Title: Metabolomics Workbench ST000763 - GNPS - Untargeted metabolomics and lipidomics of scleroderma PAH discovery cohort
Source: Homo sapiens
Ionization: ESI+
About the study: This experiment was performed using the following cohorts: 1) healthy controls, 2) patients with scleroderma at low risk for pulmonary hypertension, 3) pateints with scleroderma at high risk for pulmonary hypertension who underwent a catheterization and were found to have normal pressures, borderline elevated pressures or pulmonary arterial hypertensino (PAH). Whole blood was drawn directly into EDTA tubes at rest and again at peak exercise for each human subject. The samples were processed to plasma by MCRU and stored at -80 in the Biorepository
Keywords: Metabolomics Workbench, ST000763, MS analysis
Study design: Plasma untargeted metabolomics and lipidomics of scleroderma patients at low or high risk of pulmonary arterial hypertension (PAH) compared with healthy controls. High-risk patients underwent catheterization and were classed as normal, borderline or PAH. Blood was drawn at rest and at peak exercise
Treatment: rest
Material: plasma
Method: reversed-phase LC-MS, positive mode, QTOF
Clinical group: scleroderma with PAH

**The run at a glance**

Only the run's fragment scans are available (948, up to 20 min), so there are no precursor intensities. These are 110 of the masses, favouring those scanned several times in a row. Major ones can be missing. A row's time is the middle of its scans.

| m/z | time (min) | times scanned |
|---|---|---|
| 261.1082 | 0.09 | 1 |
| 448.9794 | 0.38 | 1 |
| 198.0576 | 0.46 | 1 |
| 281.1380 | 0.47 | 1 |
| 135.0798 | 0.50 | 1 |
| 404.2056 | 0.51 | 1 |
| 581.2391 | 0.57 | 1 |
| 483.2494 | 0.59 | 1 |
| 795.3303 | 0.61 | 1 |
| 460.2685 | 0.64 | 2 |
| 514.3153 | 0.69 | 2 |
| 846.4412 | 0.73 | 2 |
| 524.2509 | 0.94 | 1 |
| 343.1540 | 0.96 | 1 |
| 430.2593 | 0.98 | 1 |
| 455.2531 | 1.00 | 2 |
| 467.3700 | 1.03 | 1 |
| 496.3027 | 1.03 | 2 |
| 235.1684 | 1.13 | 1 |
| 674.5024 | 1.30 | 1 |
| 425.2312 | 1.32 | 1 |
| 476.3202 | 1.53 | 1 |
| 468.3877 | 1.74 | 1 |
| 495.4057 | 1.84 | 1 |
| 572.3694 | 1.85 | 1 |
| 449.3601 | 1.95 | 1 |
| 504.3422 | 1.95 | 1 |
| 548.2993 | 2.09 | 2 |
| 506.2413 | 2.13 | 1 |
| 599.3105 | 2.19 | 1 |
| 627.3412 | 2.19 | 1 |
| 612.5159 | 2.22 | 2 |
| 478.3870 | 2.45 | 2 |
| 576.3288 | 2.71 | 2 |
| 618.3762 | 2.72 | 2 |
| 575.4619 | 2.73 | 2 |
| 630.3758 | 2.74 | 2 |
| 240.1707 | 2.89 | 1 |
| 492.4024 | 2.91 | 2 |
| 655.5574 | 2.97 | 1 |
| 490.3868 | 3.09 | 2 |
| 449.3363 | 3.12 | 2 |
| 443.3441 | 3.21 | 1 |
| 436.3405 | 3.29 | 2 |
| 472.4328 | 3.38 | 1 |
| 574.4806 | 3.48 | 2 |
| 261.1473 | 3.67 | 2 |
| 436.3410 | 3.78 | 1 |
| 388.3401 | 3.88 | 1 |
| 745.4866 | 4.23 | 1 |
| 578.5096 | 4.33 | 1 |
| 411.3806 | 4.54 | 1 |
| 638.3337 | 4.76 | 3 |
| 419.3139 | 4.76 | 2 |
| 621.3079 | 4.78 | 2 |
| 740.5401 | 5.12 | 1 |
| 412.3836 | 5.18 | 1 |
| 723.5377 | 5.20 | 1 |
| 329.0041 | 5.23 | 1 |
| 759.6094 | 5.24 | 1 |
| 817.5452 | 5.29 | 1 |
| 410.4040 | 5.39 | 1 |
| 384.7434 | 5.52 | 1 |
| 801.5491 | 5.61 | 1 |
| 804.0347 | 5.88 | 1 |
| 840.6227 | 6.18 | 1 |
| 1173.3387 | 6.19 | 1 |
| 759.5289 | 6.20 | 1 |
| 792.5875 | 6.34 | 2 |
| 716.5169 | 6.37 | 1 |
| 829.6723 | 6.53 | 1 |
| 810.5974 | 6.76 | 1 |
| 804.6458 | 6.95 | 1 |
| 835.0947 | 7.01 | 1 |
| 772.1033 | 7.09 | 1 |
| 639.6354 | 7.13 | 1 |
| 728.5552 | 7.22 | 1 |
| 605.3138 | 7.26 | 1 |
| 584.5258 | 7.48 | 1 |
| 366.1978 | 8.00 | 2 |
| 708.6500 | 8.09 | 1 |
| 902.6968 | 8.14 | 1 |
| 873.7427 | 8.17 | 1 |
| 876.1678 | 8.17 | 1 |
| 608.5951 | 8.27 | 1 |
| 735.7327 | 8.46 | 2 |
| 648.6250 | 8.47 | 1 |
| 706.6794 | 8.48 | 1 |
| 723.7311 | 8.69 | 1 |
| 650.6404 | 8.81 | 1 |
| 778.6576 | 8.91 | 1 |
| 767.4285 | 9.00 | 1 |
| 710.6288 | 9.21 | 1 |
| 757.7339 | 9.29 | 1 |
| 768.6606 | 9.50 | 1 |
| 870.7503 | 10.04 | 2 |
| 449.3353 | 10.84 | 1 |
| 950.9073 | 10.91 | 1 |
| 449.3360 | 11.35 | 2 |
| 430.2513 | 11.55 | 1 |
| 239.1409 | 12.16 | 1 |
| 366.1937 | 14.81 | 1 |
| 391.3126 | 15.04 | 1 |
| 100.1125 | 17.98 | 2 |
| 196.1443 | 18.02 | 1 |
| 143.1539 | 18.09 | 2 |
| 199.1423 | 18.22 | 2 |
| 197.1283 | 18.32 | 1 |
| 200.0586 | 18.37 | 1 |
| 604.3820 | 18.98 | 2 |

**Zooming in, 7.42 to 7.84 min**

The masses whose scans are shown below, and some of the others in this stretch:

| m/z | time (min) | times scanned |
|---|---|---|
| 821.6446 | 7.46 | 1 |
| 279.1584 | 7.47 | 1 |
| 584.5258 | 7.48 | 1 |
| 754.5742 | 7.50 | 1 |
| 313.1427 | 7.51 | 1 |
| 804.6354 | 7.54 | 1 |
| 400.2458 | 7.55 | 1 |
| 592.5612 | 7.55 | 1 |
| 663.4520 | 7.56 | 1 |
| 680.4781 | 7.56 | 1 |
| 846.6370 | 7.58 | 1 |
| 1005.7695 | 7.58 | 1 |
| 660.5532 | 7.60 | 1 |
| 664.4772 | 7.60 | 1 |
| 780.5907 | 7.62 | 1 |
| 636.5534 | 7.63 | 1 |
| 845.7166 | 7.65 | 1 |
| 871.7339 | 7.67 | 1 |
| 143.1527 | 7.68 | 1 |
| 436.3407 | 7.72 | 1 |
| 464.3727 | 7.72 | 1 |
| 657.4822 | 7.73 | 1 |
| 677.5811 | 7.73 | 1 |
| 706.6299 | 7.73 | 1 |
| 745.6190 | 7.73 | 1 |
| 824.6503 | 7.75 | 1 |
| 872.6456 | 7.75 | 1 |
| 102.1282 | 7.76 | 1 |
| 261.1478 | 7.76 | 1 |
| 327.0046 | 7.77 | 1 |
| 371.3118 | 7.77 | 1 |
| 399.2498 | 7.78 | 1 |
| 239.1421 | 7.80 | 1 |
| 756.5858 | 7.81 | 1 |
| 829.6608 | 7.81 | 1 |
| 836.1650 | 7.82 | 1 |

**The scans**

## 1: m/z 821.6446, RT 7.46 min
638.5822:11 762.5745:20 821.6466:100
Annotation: Ion C46H91N2NaO6P+, likely [M+Na]+ of C46H91N2O6P; structure open. Class: Sphingolipids.
Assigned peaks: 821.6466: precursor | 762.5745: C43H82NNaO6P+ (C3H9N lost)

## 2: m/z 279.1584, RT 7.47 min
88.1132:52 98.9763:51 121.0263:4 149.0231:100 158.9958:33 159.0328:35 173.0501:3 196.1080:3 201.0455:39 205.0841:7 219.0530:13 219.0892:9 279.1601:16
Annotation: Reads as calcium adduct ion (CaC10H27N2O4+).

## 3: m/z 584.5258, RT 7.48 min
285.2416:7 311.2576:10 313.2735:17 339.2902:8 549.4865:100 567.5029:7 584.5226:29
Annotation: Ion C35H70NO5+, likely [M+NH4]+ of C35H66O5; structure open. Class: Glycerolipids.
Assigned peaks: 584.5226: precursor | 549.4865: C35H65O4+ (H2O + NH3 lost) | 339.2902: C21H39O3+ | 313.2735: C19H37O3+ | 311.2576: C19H35O3+ | 285.2416: C17H33O3+

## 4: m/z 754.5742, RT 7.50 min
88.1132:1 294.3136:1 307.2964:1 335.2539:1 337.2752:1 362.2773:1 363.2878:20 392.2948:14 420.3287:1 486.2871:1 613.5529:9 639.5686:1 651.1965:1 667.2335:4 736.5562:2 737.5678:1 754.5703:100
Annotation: A weak lead: PE O-38:4, C43H80NO7P, [M+H]+.
Assigned peaks: 754.5703: precursor | 613.5529: C41H73O3+ | 363.2878: C23H39O3+ | 337.2752: C21H37O3+ | 294.3136: C20H40N+ | 88.1132: C5H14N+

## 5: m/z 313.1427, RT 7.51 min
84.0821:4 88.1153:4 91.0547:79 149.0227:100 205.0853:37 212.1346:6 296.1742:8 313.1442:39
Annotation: Likely Benzyl butyl phthalate, CCCCOC(=O)c1ccccc1C(=O)OCc1ccccc1 or a close isomer (C19H20O4, [M+H]+). Class: Benzene and substituted derivatives.
Assigned peaks: 313.1442: precursor | 205.0853: C12H13O3+ | 149.0227: C8H5O3+ | 91.0547: C7H7+
Possible structures for C19H20O4 [M+H]+ (probability): 44% Benzyl butyl phthalate, CCCCOC(=O)c1ccccc1C(=O)OCc1ccccc1 | 56% something else

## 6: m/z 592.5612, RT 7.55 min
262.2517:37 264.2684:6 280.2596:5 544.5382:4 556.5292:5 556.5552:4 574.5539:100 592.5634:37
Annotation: A weak lead: Cer 38:2;O2, C38H73NO3, [M+H]+.
Assigned peaks: 592.5634: precursor | 574.5539: C38H72NO2+ (H2O lost) | 264.2684: C18H34N+ | 262.2517: C18H32N+

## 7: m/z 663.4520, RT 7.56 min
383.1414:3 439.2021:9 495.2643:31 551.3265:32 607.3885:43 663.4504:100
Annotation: Tris(2,4-di-tert-butylphenyl)phosphate, C42H63O4P, [M+H]+, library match (level 2). SMILES CC(C)(C)c1ccc(OP(=O)(Oc2ccc(C(C)(C)C)cc2C(C)(C)C)Oc2ccc(C(C)(C)C)cc2C(C)(C)C)c(C(C)(C)C)c1. Belongs to Organic phosphoric acids and derivatives.
Assigned peaks: 663.4504: precursor | 607.3885: C38H56O4P+ (C4H8 lost) | 551.3265: C34H48O4P+ | 495.2643: C30H40O4P+ | 439.2021: C26H32O4P+ | 383.1414: C22H24O4P+

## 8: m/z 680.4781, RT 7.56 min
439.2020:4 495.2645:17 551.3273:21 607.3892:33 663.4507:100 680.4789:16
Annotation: Comes out with scan 7, and the two masses fit one molecule, C42H63O4P, as [M+H]+ there and [M+NH4]+ here. Likely Tris(2,4-di-tert-butylphenyl)phosphate, CC(C)(C)c1ccc(OP(=O)(Oc2ccc(C(C)(C)C)cc2C(C)(C)C)Oc2ccc(C(C)(C)C)cc2C(C)(C)C)c(C(C)(C)C)c1 (C42H63O4P, [M+NH4]+). Class: Organic phosphoric acids and derivatives.
Assigned peaks: 680.4789: precursor | 663.4507: C42H64O4P+ (NH3 lost) | 607.3892: C38H56O4P+ (C4H11N lost) | 551.3273: C34H48O4P+ | 495.2645: C30H40O4P+ | 439.2020: C26H32O4P+
Possible structures for C42H63O4P [M+NH4]+ (probability): 73% Tris(2,4-di-tert-butylphenyl)phosphate, CC(C)(C)c1ccc(OP(=O)(Oc2ccc(C(C)(C)C)cc2C(C)(C)C)Oc2ccc(C(C)(C)C)cc2C(C)(C)C)c(C(C)(C)C)c1 | 4% tris(3,5-ditert-butylphenyl) phosphate, CC(C)(C)c1cc(OP(=O)(Oc2cc(C(C)(C)C)cc(C(C)(C)C)c2)Oc2cc(C(C)(C)C)cc(C(C)(C)C)c2)cc(C(C)(C)C)c1 | 23% something else

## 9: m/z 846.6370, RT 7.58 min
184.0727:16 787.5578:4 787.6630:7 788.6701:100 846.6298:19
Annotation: Tentative composition C48H90NNaO7P+. This scan alone may not settle the call. Some main peaks are unassigned, so the spectrum may be mixed.

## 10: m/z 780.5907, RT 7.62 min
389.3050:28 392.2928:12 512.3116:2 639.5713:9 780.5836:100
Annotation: C45H82NO7P, seen as [M+H]+: PE O-40:5. Class: ether phosphatidylethanolamine.
Assigned peaks: 780.5836: precursor | 639.5713: C43H75O3+ | 389.3050: C25H41O3+

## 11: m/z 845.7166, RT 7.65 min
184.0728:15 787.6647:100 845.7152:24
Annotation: Tentative composition C48H97N2O9+. This ion alone may not settle the call.
Assigned peaks: 845.7152: precursor | 787.6647: C46H91O9+ (C2H6N2 lost)

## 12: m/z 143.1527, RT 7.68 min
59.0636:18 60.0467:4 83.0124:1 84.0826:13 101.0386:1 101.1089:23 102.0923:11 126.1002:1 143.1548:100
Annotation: Tentative composition C8H19N2+. This scan alone may not settle the call.

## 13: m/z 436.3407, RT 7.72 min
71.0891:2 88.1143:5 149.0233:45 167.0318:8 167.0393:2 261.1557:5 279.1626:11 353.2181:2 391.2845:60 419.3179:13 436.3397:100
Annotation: Ion C26H46NO4+, likely [M+NH4]+ of C26H42O4; structure open. Class: Benzene and substituted derivatives. This scan alone may not settle the call.
Assigned peaks: 436.3397: precursor | 419.3179: C26H43O4+ (NH3 lost) | 391.2845: C24H39O4+ (C2H7N lost) | 149.0233: C8H5O3+

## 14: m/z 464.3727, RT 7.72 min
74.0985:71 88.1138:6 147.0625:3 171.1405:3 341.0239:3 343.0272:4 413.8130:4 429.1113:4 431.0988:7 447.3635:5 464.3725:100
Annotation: Tentative composition C28H50NO4+. This scan alone may not settle the call.

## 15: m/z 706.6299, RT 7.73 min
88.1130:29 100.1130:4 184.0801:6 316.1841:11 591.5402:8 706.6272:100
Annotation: Fragments with one fitting formula: 100.1130 C6H14N+, 88.1130 C5H14N+.

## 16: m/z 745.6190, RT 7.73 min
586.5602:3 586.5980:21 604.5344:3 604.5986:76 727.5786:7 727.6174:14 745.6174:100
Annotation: Ion C42H86N2O6P+, likely [M+H]+ of C42H85N2O6P; structure open. Class: Organic phosphoric acids and derivatives.

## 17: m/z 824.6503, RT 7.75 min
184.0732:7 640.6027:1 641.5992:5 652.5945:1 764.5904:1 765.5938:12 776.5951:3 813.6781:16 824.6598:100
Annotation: Tentative composition C48H91NO7P+.

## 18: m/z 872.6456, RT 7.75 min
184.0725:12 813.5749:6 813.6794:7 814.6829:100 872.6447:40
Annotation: The ion is C50H92NNaO7P+. Some main peaks are unassigned, so the spectrum may be mixed.

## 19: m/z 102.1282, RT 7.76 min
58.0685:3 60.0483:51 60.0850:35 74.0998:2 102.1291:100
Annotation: Tentative composition C6H16N+.

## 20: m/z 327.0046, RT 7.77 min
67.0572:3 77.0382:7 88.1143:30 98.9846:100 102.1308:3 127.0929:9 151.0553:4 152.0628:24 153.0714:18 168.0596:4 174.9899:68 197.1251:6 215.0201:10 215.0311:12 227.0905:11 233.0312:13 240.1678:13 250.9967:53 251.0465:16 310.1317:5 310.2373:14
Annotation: The ion is C9H19Cl3O4P+. This scan alone may not settle the call.

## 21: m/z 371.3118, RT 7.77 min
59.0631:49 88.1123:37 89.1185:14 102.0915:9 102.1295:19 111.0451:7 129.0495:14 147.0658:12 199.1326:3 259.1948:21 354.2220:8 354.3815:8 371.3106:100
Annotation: Fragments with one fitting formula: 111.0451 C6H7O2+, 88.1123 C5H14N+.

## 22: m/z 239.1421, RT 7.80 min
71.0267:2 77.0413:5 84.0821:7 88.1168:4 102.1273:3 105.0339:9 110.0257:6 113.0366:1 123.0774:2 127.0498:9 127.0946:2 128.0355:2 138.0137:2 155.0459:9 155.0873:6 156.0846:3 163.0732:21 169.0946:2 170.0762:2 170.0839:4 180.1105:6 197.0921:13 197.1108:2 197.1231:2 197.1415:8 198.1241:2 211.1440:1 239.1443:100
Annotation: Fragments with one fitting formula: 102.1273 C6H16N+.

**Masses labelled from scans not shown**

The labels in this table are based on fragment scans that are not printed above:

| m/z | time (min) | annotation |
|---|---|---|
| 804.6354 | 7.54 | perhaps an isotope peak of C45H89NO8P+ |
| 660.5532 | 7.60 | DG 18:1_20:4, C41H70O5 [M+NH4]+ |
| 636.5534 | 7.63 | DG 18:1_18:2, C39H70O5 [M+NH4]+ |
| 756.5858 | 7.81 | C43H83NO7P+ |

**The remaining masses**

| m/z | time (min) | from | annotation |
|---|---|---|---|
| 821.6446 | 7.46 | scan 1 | probably C46H91N2O6P [M+Na]+ |
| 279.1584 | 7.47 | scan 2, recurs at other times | probably a calcium adduct ion (perhaps background, or a peak's tail) |
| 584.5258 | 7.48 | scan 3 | probably C35H66O5 [M+NH4]+ |
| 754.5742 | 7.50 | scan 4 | tentatively PE O-38:4, C43H80NO7P [M+H]+ |
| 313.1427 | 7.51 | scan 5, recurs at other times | likely Benzyl butyl phthalate or an isomer, C19H20O4 [M+H]+, usually a lab contaminant (perhaps background, or a peak's tail) |
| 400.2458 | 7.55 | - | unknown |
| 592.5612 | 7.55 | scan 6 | tentatively Cer 38:2;O2, C38H73NO3 [M+H]+ |
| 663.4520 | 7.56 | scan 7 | putatively Tris(2,4-di-tert-butylphenyl)phosphate, C42H63O4P [M+H]+, usually a lab contaminant |
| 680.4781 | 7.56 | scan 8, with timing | probably [M+NH4]+ of the molecule that gives 663.4520 (putatively Tris(2,4-di-tert-butylphenyl)phosphate), usually a lab contaminant |
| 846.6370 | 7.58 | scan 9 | tentatively C48H90NNaO7P+ (the spectrum may be mixed) |
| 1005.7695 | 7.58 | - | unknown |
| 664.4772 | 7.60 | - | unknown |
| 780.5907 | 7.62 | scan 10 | putatively PE O-40:5, C45H82NO7P [M+H]+ |
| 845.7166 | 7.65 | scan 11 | tentatively C48H97N2O9+ |
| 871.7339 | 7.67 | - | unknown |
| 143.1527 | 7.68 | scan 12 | tentatively C8H19N2+ |
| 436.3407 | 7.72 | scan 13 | probably C26H42O4 [M+NH4]+ |
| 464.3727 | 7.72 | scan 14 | tentatively C28H50NO4+ |
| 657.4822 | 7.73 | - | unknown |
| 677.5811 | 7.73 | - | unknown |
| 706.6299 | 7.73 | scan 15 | unknown |
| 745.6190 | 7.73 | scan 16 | probably C42H85N2O6P [M+H]+ |
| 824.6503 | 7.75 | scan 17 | tentatively C48H91NO7P+ |
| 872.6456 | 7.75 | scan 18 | probably C50H92NNaO7P+ (the spectrum may be mixed) |
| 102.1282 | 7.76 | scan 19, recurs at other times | tentatively C6H16N+ (perhaps background, or a peak's tail) |
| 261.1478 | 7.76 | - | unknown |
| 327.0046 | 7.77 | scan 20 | probably C9H19Cl3O4P+ |
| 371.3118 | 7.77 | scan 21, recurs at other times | unknown (perhaps background, or a peak's tail) |
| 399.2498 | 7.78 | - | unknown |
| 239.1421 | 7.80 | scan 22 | unknown |
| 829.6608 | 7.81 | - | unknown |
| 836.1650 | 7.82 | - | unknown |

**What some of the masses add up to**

- At 7.56 min, 2 masses probably come from one molecule, putatively Tris(2,4-di-tert-butylphenyl)phosphate (C42H63O4P), usually a lab contaminant: 663.4520 [M+H]+ and 680.4781 [M+NH4]+.